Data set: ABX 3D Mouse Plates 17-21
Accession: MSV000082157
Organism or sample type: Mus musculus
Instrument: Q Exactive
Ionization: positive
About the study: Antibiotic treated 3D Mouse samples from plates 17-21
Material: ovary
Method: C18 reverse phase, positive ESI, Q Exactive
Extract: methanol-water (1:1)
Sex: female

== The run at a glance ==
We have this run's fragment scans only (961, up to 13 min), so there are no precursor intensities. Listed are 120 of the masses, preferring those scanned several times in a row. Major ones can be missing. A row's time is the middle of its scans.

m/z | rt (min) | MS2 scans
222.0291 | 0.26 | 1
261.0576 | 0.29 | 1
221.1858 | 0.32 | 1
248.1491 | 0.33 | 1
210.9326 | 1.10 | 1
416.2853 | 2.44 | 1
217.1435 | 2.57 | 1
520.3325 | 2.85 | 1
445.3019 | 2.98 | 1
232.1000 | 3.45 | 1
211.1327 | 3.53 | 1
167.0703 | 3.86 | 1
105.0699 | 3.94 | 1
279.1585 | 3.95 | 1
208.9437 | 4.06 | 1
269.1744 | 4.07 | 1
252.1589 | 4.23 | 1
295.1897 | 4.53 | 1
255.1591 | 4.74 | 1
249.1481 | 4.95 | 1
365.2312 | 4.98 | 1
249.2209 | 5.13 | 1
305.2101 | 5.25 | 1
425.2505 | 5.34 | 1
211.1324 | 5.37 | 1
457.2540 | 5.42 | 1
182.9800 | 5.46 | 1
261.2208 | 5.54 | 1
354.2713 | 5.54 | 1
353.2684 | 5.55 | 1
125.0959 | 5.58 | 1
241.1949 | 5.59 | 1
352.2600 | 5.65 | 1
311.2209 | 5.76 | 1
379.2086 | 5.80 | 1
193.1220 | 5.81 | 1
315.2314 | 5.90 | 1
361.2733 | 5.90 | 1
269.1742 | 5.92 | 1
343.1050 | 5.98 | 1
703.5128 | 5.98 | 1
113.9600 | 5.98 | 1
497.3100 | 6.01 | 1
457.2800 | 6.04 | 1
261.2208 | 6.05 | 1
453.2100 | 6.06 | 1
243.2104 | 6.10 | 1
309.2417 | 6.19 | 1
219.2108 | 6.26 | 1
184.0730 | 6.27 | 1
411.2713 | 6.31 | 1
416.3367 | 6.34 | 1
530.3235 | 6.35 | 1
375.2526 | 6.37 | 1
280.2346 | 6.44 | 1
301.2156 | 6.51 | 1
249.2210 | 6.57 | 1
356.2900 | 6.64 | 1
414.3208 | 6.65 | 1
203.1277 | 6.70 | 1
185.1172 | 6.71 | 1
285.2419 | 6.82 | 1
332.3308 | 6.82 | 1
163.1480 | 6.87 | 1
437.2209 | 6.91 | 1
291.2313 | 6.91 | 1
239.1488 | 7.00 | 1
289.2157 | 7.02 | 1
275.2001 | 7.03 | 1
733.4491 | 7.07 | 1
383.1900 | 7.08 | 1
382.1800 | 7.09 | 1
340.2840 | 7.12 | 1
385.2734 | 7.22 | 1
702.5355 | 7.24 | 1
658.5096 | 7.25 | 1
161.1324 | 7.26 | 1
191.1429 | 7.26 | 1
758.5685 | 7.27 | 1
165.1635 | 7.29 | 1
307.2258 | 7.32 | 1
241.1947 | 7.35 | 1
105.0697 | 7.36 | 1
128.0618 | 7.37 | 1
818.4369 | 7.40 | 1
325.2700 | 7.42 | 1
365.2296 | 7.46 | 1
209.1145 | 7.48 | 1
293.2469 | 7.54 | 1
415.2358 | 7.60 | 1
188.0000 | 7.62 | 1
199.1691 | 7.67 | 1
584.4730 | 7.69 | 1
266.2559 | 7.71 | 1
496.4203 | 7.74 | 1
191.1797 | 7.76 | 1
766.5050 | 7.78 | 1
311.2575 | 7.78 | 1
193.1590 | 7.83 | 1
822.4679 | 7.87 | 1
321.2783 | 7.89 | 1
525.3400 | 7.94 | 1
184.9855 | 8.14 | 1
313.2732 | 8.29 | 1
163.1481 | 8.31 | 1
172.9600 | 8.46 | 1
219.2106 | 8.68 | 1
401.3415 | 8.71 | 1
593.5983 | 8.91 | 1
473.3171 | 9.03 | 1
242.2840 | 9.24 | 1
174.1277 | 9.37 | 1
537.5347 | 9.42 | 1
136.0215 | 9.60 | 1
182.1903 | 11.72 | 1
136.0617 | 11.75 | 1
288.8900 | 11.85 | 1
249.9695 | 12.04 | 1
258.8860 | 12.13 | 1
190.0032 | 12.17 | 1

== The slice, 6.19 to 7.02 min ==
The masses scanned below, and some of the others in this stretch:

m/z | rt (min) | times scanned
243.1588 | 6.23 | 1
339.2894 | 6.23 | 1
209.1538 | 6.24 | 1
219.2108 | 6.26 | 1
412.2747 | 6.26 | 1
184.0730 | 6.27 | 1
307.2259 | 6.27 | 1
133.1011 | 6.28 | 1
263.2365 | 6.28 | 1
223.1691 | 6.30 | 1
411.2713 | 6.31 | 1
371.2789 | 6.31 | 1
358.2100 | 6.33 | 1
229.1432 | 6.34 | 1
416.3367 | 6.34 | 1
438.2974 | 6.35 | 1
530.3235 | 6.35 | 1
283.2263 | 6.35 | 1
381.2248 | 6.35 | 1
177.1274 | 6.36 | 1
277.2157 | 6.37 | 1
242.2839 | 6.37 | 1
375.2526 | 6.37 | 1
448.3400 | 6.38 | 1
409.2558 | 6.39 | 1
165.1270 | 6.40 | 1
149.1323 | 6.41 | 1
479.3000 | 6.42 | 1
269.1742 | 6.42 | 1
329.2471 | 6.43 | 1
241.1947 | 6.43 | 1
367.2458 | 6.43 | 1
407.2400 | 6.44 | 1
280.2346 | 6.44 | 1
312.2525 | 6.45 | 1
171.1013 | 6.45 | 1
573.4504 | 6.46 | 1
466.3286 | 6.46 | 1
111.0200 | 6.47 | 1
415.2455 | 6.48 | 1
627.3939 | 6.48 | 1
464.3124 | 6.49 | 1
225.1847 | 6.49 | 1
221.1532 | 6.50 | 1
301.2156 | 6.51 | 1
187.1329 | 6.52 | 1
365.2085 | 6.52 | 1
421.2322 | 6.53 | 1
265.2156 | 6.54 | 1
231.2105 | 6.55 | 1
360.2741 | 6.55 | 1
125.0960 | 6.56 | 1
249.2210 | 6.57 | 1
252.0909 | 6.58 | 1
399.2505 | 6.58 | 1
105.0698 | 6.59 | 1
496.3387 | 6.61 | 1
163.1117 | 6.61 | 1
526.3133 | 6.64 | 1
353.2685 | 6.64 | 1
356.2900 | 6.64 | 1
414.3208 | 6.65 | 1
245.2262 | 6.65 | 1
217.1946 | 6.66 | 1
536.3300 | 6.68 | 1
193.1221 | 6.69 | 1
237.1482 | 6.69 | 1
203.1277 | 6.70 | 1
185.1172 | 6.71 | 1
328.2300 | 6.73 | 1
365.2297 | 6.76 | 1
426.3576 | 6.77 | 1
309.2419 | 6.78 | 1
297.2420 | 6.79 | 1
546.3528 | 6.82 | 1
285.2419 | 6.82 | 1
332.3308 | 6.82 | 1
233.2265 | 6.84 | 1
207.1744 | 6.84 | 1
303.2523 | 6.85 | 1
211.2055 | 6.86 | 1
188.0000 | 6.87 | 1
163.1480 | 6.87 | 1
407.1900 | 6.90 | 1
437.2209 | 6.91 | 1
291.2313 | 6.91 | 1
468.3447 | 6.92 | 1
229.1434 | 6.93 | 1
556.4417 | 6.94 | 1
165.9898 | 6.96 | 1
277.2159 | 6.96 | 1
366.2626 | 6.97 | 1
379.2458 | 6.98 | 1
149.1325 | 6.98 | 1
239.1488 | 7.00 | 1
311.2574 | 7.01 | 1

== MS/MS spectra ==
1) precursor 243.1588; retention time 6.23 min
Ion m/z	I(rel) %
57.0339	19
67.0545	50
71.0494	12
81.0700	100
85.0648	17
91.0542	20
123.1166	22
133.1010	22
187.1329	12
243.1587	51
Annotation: The ion is C13H23O4+. Estimated probability 1.00.
Assigned peaks:
  243.1587: C13H23O4+ (precursor)
  187.1329: C10H19O3+ loss of C3H4O
  133.1010: C10H13+
  123.1166: C9H15+
  91.0542: C7H7+
  85.0648: C5H9O+
  81.0700: C6H9+
  71.0494: C4H7O+
  67.0545: C5H7+
  57.0339: C3H5O+
Possible structures for C13H22O4 [M+H]+ (probability):
  O=C(CCCCCCCC1CO1)OCC1CO1 (in silico): 0.08
  other: 0.92

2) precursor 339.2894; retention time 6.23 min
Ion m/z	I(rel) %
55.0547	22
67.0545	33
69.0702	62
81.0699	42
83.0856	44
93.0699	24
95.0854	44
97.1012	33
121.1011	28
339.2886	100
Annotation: The ion is C21H39O3+. Estimated probability 1.00. Likely class: Glycerolipids.
Assigned peaks:
  339.2886: C21H39O3+ (precursor)
  121.1011: C9H13+
  97.1012: C7H13+
  95.0854: C7H11+
  93.0699: C7H9+
  83.0856: C6H11+
  81.0699: C6H9+
  69.0702: C5H9+
  67.0545: C5H7+
  55.0547: C4H7+

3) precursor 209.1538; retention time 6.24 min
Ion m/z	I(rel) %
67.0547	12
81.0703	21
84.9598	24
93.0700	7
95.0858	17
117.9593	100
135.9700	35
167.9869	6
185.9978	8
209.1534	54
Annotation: Best ion formula, uncertain: C13H21O2+. Some main peaks are unassigned, so the spectrum may be mixed.

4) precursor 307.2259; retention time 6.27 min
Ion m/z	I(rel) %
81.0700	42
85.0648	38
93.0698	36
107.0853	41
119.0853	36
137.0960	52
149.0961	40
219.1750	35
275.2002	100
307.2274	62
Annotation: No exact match. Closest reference: FA 18:3;O2 ([M+H-H2O]+ 293.2111), shifted by +14.0157 (+CH2). (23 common, 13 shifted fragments) That gives C19H31O3+. Reads as one more CH2 (methylated form or homolog). Treat the relationship as a lead only.
Assigned peaks:
  307.2274: C19H31O3+ (precursor)
  275.2002: C18H27O2+ loss of CH4O
  149.0961: C10H13O+
  137.0960: C9H13O+
  119.0853: C9H11+
  107.0853: C8H11+
  93.0698: C7H9+
  85.0648: C5H9O+
  81.0700: C6H9+

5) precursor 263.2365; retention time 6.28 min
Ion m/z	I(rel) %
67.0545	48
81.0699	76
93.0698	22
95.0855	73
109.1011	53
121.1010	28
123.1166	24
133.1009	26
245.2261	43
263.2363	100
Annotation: The ion is C18H31O+. Estimated probability 1.00.
Assigned peaks:
  263.2363: C18H31O+ (precursor)
  245.2261: C18H29+ loss of H2O
  133.1009: C10H13+
  123.1166: C9H15+
  121.1010: C9H13+
  109.1011: C8H13+
  95.0855: C7H11+
  93.0698: C7H9+
  81.0699: C6H9+
  67.0545: C5H7+

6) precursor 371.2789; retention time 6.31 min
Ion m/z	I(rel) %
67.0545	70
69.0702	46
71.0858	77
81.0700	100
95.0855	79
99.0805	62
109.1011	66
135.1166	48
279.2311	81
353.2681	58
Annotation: Ion C21H39O5+, likely [M+H]+ of C21H38O5; structure open. Estimated probability 0.71.
Assigned peaks:
  353.2681: C21H37O4+ loss of H2O
  279.2311: C18H31O2+ loss of C3H8O3
  135.1166: C10H15+
  109.1011: C8H13+
  99.0805: C6H11O+
  95.0855: C7H11+
  81.0700: C6H9+
  71.0858: C5H11+
  69.0702: C5H9+
  67.0545: C5H7+

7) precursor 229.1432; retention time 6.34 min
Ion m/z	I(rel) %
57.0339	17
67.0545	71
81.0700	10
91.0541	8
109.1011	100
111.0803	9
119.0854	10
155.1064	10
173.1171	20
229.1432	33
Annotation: Ion C12H21O4+, likely [M+H]+ of C12H20O4; structure open. Estimated probability 0.96.
Assigned peaks:
  229.1432: C12H21O4+ (precursor)
  173.1171: C9H17O3+ loss of C3H4O
  155.1064: C9H15O2+ loss of C3H6O2
  119.0854: C9H11+
  111.0803: C7H11O+
  109.1011: C8H13+
  91.0541: C7H7+
  81.0700: C6H9+
  67.0545: C5H7+
  57.0339: C3H5O+

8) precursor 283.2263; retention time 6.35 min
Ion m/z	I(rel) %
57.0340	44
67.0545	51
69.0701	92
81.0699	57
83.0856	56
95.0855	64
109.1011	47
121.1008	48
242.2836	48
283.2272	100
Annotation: A weak lead: MG 14:1, C17H32O4, [M+H-H2O]+. Estimated probability 0.54.
Assigned peaks:
  283.2272: C17H31O3+ (precursor)
  121.1008: C9H13+
  109.1011: C8H13+
  95.0855: C7H11+
  83.0856: C6H11+
  81.0699: C6H9+
  69.0701: C5H9+
  67.0545: C5H7+
  57.0340: C3H5O+

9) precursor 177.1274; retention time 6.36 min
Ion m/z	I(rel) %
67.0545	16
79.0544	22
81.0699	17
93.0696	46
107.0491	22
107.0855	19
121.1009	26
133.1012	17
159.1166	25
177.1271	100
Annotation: The ion is C12H17O+. Estimated probability 1.00.
Assigned peaks:
  177.1271: C12H17O+ (precursor)
  159.1166: C12H15+ loss of H2O
  133.1012: C10H13+ loss of C2H4O
  121.1009: C9H13+ loss of C3H4O
  107.0855: C8H11+ loss of C4H6O
  107.0491: C7H7O+ loss of C5H10
  93.0696: C7H9+ loss of C5H8O
  81.0699: C6H9+ loss of C6H8O
  79.0544: C6H7+ loss of C6H10O
  67.0545: C5H7+

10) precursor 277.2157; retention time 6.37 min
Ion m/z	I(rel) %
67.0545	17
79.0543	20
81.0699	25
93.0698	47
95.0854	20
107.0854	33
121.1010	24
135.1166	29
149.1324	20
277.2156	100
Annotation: The ion is C18H29O2+. Estimated probability 1.00.
Assigned peaks:
  277.2156: C18H29O2+ (precursor)
  149.1324: C11H17+
  135.1166: C10H15+
  121.1010: C9H13+
  107.0854: C8H11+
  95.0854: C7H11+
  93.0698: C7H9+
  81.0699: C6H9+
  79.0543: C6H7+
  67.0545: C5H7+

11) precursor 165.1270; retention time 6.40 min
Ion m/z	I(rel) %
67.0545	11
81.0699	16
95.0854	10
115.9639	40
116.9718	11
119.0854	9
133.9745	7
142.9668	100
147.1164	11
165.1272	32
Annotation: Best ion formula, uncertain: C11H17O+. Some main peaks are unassigned, so the spectrum may be mixed.

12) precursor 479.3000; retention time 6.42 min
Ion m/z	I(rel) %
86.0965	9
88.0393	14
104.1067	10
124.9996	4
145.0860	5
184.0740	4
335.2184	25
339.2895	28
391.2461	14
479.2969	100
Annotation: Low-mass fragments fit 145.0860 C7H13O3+, 104.1067 C5H14NO+, 88.0393 C3H6NO2+, 86.0965 C5H12N+.

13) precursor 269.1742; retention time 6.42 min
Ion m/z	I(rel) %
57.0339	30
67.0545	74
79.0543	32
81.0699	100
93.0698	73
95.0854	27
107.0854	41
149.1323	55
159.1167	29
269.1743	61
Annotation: The ion is C15H25O4+. Estimated probability 1.00.
Assigned peaks:
  269.1743: C15H25O4+ (precursor)
  159.1167: C12H15+
  149.1323: C11H17+
  107.0854: C8H11+
  95.0854: C7H11+
  93.0698: C7H9+
  81.0699: C6H9+
  79.0543: C6H7+
  67.0545: C5H7+
  57.0339: C3H5O+

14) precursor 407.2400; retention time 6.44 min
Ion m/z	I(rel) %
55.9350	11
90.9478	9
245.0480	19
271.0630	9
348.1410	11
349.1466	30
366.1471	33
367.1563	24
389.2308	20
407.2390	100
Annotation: Best ion formula, uncertain: C21H36NaO6+. A better scan would help confirm this. Some main peaks are unassigned, so the spectrum may be mixed.

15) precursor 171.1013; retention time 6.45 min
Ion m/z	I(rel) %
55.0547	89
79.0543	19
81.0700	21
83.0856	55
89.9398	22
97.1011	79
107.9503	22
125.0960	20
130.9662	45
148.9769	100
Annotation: The ion is C9H15O3+. Estimated probability 1.00.
Assigned peaks:
  125.0960: C8H13O+ loss of CH2O2
  97.1011: C7H13+ loss of C2H2O3
  83.0856: C6H11+ loss of C3H4O3
  81.0700: C6H9+ loss of C3H6O3
  79.0543: C6H7+ loss of C3H8O3
  55.0547: C4H7+

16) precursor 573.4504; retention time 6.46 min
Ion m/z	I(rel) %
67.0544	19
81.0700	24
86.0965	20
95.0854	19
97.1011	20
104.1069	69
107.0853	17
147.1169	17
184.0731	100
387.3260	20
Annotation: Low-mass fragments fit 147.1169 C11H15+, 107.0853 C8H11+, 104.1069 C5H14NO+, 97.1011 C7H13+, 95.0854 C7H11+, 86.0965 C5H12N+, 81.0700 C6H9+, 67.0544 C5H7+.

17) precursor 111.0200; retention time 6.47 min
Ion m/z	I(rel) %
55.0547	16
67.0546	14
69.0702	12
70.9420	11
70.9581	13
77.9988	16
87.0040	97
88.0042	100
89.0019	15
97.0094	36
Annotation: Not annotated.

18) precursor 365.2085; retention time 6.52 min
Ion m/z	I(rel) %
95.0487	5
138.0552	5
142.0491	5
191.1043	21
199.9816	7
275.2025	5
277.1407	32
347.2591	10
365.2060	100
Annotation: Low-mass fragments fit 138.0552 C7H8NO2+, 95.0487 C6H7O+.

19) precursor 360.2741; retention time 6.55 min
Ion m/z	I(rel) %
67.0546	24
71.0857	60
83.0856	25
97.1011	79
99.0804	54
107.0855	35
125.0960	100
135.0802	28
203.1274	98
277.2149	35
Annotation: Ion C19H38NO5+, likely [M+NH4]+ of C19H34O5; structure open. Estimated probability 0.89.
Assigned peaks:
  203.1274: C10H19O4+
  135.0802: C9H11O+
  125.0960: C8H13O+
  107.0855: C8H11+
  99.0804: C6H11O+
  97.1011: C7H13+
  83.0856: C6H11+
  71.0857: C5H11+
  67.0546: C5H7+
Possible structures for C19H34O5 [M+NH4]+ (probability):
  10-nonanoyloxy-10-oxodecanoic acid, CCCCCCCCC(=O)OC(=O)CCCCCCCCC(=O)O: 0.08
  9-decanoyloxy-9-oxononanoic acid, CCCCCCCCCC(=O)OC(=O)CCCCCCCC(=O)O: 0.04
  other: 0.88

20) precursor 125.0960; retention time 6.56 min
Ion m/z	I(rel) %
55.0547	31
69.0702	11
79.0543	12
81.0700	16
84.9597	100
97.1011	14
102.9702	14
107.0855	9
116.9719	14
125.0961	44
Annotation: The ion is C8H13O+.

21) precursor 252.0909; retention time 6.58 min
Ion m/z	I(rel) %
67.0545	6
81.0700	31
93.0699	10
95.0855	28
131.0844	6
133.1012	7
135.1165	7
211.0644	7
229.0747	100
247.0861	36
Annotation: Low-mass fragments fit 135.1165 C10H15+, 133.1012 C10H13+, 95.0855 C7H11+, 93.0699 C7H9+, 81.0700 C6H9+, 67.0545 C5H7+.

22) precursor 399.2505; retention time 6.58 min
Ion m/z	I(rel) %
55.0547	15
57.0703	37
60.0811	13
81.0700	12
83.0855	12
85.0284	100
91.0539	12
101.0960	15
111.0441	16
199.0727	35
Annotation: [M+H]+ of C18H39O7P, probably Tri(butoxyethyl)phosphate, CCCCOCCOP(=O)(OCCOCCCC)OCCOCCCC. Estimated probability 0.89. Likely class: Organic phosphoric acids and derivatives.
Assigned peaks:
  199.0727: C6H16O5P+
  111.0441: C6H7O2+
  101.0960: C6H13O+
  91.0539: C7H7+
  85.0284: C4H5O2+
  83.0855: C6H11+
  81.0700: C6H9+
  57.0703: C4H9+
  55.0547: C4H7+
Possible structures for C18H39O7P [M+H]+ (probability):
  Tri(butoxyethyl)phosphate, CCCCOCCOP(=O)(OCCOCCCC)OCCOCCCC: 0.89
  other: 0.11

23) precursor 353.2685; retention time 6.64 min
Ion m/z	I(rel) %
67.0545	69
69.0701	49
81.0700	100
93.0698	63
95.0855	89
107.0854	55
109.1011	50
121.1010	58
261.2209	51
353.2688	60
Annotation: A weak lead: MG 18:3, C21H36O4, [M+H]+. Estimated probability 0.57.
Assigned peaks:
  353.2688: C21H37O4+ (precursor)
  261.2209: C18H29O+ loss of C3H8O3
  121.1010: C9H13+
  109.1011: C8H13+
  107.0854: C8H11+
  95.0855: C7H11+
  93.0698: C7H9+
  81.0700: C6H9+
  69.0701: C5H9+
  67.0545: C5H7+

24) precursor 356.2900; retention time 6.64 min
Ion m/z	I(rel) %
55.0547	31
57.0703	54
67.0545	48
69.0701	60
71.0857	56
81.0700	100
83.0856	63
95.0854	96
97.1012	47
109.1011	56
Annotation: Low-mass fragments fit 109.1011 C8H13+, 97.1012 C7H13+, 95.0854 C7H11+, 83.0856 C6H11+, 81.0700 C6H9+, 71.0857 C5H11+, 69.0701 C5H9+, 67.0545 C5H7+, 57.0703 C4H9+, 55.0547 C4H7+.

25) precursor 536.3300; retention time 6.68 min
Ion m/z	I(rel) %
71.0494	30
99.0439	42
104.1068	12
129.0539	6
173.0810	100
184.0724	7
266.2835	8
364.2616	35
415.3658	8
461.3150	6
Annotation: Low-mass fragments fit 173.0810 C8H13O4+, 104.1068 C5H14NO+, 99.0439 C5H7O2+, 71.0494 C4H7O+.

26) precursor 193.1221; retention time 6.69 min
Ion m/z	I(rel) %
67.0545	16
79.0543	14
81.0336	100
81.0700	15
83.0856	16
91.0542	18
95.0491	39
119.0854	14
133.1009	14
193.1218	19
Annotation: The ion is C12H17O2+. Estimated probability 1.00.
Assigned peaks:
  193.1218: C12H17O2+ (precursor)
  133.1009: C10H13+ loss of C2H4O2
  119.0854: C9H11+ loss of C3H6O2
  95.0491: C6H7O+ loss of C6H10O
  91.0542: C7H7+
  83.0856: C6H11+
  81.0700: C6H9+
  81.0336: C5H5O+
  79.0543: C6H7+
  67.0545: C5H7+

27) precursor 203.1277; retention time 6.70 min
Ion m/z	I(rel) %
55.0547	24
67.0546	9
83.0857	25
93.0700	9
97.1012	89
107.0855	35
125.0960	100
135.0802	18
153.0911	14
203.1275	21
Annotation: [M+H]+ of C10H18O4; best candidate, uncertain: COC(=O)CCCCCCCC(=O)O. Estimated probability 0.66.
Assigned peaks:
  203.1275: C10H19O4+ (precursor)
  153.0911: C9H13O2+
  135.0802: C9H11O+
  125.0960: C8H13O+ loss of C2H6O3
  107.0855: C8H11+
  97.1012: C7H13+
  93.0700: C7H9+
  83.0857: C6H11+
  67.0546: C5H7+
  55.0547: C4H7+
Possible structures for C10H18O4 [M+H]+ (probability):
  COC(=O)CCCCCCCC(=O)O: 0.66
  Sebacic acid, O=C(O)CCCCCCCCC(=O)O: 0.09
  other: 0.25

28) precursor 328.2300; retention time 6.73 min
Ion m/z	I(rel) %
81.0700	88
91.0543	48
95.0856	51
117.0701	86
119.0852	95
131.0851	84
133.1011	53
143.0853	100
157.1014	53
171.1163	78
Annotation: Low-mass fragments fit 119.0852 C9H11+, 117.0701 C9H9+, 95.0856 C7H11+, 91.0543 C7H7+, 81.0700 C6H9+. Ranked ion formulas (unconfirmed): C18H34NO2S+ 0.24.

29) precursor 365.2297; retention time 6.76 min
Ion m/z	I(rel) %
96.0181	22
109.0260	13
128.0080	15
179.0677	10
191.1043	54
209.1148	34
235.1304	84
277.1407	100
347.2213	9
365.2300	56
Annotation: A weak lead: FA 18:2;O3 methyl ester, C19H34O5, [M+Na]+. Estimated probability 0.64.
Assigned peaks:
  365.2300: C19H34NaO5+ (precursor)
  277.1407: C14H22NaO4+ loss of C5H12O
  235.1304: C12H20NaO3+
  209.1148: C10H18NaO3+
  191.1043: C10H16NaO2+
  179.0677: C8H12NaO3+
  109.0260: C4H6NaO2+

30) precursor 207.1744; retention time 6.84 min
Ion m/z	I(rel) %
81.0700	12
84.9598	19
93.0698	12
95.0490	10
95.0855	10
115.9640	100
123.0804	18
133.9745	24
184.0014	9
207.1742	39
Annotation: The ion is C14H23O+. Some main peaks are unassigned, so the spectrum may be mixed.

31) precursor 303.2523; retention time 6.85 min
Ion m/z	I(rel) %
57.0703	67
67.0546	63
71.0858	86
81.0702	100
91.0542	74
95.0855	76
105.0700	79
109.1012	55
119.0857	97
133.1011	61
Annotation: Ion C17H35O4+, likely [M+H]+ of C17H34O4; structure open. Estimated probability 0.90. Likely class: Glycerolipids.
Assigned peaks:
  133.1011: C10H13+
  119.0857: C9H11+
  109.1012: C8H13+
  105.0700: C8H9+
  95.0855: C7H11+
  91.0542: C7H7+
  81.0702: C6H9+
  71.0858: C5H11+
  67.0546: C5H7+
  57.0703: C4H9+

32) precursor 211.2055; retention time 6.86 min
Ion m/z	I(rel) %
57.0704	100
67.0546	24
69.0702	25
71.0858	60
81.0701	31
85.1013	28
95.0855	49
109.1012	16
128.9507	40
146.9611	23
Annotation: Tentatively Myristic acid, CCCCCCCCCCCCCC(=O)O or a related isomer (C14H28O2, [M+H-H2O]+). Estimated probability 0.66. Likely class: Fatty Acyls.
Assigned peaks:
  109.1012: C8H13+
  95.0855: C7H11+
  85.1013: C6H13+
  81.0701: C6H9+
  71.0858: C5H11+
  69.0702: C5H9+
  67.0546: C5H7+
  57.0704: C4H9+

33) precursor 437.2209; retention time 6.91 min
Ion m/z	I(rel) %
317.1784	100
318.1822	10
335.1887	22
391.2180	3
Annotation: Ranked ion formulas (unconfirmed): C21H33N4O4S+ 0.41.

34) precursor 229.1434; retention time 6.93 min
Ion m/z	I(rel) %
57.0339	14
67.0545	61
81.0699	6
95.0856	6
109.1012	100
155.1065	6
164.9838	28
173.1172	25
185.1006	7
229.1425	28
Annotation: Ion C12H21O4+, likely [M+H]+ of C12H20O4; structure open. Estimated probability 0.96.
Assigned peaks:
  229.1425: C12H21O4+ (precursor)
  173.1172: C9H17O3+ loss of C3H4O
  155.1065: C9H15O2+ loss of C3H6O2
  109.1012: C8H13+
  95.0856: C7H11+
  81.0699: C6H9+
  67.0545: C5H7+
  57.0339: C3H5O+

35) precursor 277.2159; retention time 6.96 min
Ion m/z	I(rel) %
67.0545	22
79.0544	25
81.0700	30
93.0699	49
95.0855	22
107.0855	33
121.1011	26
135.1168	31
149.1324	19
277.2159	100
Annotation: The ion is C18H29O2+. Estimated probability 1.00.
Assigned peaks:
  277.2159: C18H29O2+ (precursor)
  149.1324: C11H17+
  135.1168: C10H15+
  121.1011: C9H13+
  107.0855: C8H11+
  95.0855: C7H11+
  93.0699: C7H9+
  81.0700: C6H9+
  79.0544: C6H7+
  67.0545: C5H7+

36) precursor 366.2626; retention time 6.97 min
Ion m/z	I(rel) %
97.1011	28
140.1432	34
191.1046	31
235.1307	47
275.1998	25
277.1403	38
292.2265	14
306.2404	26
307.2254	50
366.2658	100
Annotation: Mass differences fit C3H9NO2 to 275.1998. Low-mass fragments fit 140.1432 C9H18N+, 97.1011 C7H13+.

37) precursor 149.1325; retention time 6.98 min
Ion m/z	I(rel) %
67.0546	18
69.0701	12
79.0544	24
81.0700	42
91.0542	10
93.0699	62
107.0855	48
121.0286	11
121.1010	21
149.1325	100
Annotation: The ion is C11H17+. Estimated probability 1.00.
Assigned peaks:
  149.1325: C11H17+ (precursor)
  121.1010: C9H13+ loss of C2H4
  107.0855: C8H11+ loss of C3H6
  93.0699: C7H9+ loss of C4H8
  91.0542: C7H7+ loss of C4H10
  81.0700: C6H9+ loss of C5H8
  79.0544: C6H7+ loss of C5H10
  69.0701: C5H9+ loss of C6H8
  67.0546: C5H7+ loss of C6H10

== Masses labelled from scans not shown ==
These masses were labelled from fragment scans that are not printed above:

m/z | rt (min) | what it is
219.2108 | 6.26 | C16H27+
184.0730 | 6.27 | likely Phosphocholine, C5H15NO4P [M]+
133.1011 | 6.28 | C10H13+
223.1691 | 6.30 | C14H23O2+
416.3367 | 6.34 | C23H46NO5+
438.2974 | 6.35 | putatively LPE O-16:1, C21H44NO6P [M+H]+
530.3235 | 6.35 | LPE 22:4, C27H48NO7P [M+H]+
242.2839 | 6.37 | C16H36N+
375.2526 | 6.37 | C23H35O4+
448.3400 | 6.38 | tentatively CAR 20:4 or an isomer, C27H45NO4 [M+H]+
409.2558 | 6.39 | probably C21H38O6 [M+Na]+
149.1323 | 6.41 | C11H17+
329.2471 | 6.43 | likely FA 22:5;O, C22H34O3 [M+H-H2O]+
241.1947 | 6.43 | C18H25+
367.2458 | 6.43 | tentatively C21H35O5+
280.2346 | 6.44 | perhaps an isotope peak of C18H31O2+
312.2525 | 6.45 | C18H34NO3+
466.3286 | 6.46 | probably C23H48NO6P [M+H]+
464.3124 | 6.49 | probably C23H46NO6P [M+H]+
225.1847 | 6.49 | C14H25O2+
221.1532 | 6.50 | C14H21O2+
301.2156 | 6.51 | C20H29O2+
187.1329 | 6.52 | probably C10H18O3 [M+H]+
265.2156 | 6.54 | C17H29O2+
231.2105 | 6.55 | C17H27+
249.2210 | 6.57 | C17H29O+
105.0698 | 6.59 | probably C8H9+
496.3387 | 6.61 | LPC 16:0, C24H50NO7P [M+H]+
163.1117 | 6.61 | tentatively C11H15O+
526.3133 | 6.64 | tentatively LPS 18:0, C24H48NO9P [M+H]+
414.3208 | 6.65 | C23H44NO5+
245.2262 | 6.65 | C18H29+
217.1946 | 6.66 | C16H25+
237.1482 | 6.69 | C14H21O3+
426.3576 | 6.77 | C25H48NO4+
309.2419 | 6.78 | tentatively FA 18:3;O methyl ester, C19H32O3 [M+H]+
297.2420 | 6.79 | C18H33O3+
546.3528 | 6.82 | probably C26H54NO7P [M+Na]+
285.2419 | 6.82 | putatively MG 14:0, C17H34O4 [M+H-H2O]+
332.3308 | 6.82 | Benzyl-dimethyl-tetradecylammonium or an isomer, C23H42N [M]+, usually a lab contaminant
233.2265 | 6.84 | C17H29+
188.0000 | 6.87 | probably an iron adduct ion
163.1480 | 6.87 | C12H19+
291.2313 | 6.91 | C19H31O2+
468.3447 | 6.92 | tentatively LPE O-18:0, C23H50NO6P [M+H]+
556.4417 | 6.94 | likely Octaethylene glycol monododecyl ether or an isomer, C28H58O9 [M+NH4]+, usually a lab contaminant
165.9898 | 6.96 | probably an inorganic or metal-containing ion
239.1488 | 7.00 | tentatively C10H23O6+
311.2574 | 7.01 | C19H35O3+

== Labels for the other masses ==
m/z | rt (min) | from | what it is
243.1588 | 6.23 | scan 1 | C13H23O4+
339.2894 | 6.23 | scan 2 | C21H39O3+
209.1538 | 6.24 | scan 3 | tentatively C13H21O2+ (the spectrum may be mixed)
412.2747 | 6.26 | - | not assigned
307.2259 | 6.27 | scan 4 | C19H31O3+
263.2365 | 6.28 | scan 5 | C18H31O+
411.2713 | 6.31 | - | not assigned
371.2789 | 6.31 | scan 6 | probably C21H38O5 [M+H]+
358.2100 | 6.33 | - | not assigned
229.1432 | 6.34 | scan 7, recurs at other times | probably C12H20O4 [M+H]+ (perhaps background, or a peak's tail)
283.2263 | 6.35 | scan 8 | tentatively MG 14:1, C17H32O4 [M+H-H2O]+
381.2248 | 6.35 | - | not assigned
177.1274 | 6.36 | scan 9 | C12H17O+
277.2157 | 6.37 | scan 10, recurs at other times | C18H29O2+ (perhaps background, or a peak's tail)
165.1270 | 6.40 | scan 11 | tentatively C11H17O+ (the spectrum may be mixed)
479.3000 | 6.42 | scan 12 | not assigned
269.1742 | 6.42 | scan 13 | C15H25O4+
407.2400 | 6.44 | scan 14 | tentatively C21H36NaO6+ (the spectrum may be mixed)
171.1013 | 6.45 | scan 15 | C9H15O3+
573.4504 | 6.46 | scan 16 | not assigned
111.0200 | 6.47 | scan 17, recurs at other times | not assigned (perhaps background, or a peak's tail)
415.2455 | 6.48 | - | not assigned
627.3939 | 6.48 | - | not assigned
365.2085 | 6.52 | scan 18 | not assigned
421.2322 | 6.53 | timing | probably [M+Na]+ of the molecule that gives 399.2505 (likely Tri(butoxyethyl)phosphate), usually a lab contaminant
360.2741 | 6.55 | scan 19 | probably C19H34O5 [M+NH4]+
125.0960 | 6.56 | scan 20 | probably C8H13O+
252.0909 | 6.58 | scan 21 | not assigned
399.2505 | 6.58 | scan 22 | likely Tri(butoxyethyl)phosphate, C18H39O7P [M+H]+, usually a lab contaminant
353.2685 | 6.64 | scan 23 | tentatively MG 18:3, C21H36O4 [M+H]+
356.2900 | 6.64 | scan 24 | not assigned
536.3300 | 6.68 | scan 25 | not assigned
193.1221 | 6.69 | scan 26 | C12H17O2+
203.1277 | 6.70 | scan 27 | tentatively COC(=O)CCCCCCCC(=O)O, C10H18O4 [M+H]+
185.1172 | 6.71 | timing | probably [M+H-H2O]+ of the molecule that gives 203.1277 (tentatively COC(=O)CCCCCCCC(=O)O)
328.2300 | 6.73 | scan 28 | not assigned
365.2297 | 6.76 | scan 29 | tentatively FA 18:2;O3 methyl ester, C19H34O5 [M+Na]+
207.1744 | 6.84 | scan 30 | probably C14H23O+ (the spectrum may be mixed)
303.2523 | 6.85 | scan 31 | probably C17H34O4 [M+H]+
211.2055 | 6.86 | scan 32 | tentatively Myristic acid or an isomer, C14H28O2 [M+H-H2O]+
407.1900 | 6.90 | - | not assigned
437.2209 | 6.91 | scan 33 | not assigned
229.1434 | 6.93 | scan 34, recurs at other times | probably C12H20O4 [M+H]+ (perhaps background, or a peak's tail)
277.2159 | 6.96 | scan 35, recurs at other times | C18H29O2+ (perhaps background, or a peak's tail)
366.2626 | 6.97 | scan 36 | not assigned
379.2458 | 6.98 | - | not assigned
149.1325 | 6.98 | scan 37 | C11H17+

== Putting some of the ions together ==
- At 6.58 min, 2 masses probably come from one molecule, likely Tri(butoxyethyl)phosphate (C18H39O7P), usually a lab contaminant: 399.2505 [M+H]+ and 421.2322 [M+Na]+.
- At 6.70 min, 2 masses probably come from one molecule, tentatively COC(=O)CCCCCCCC(=O)O (C10H18O4): 203.1277 [M+H]+ and 185.1172 [M+H-H2O]+.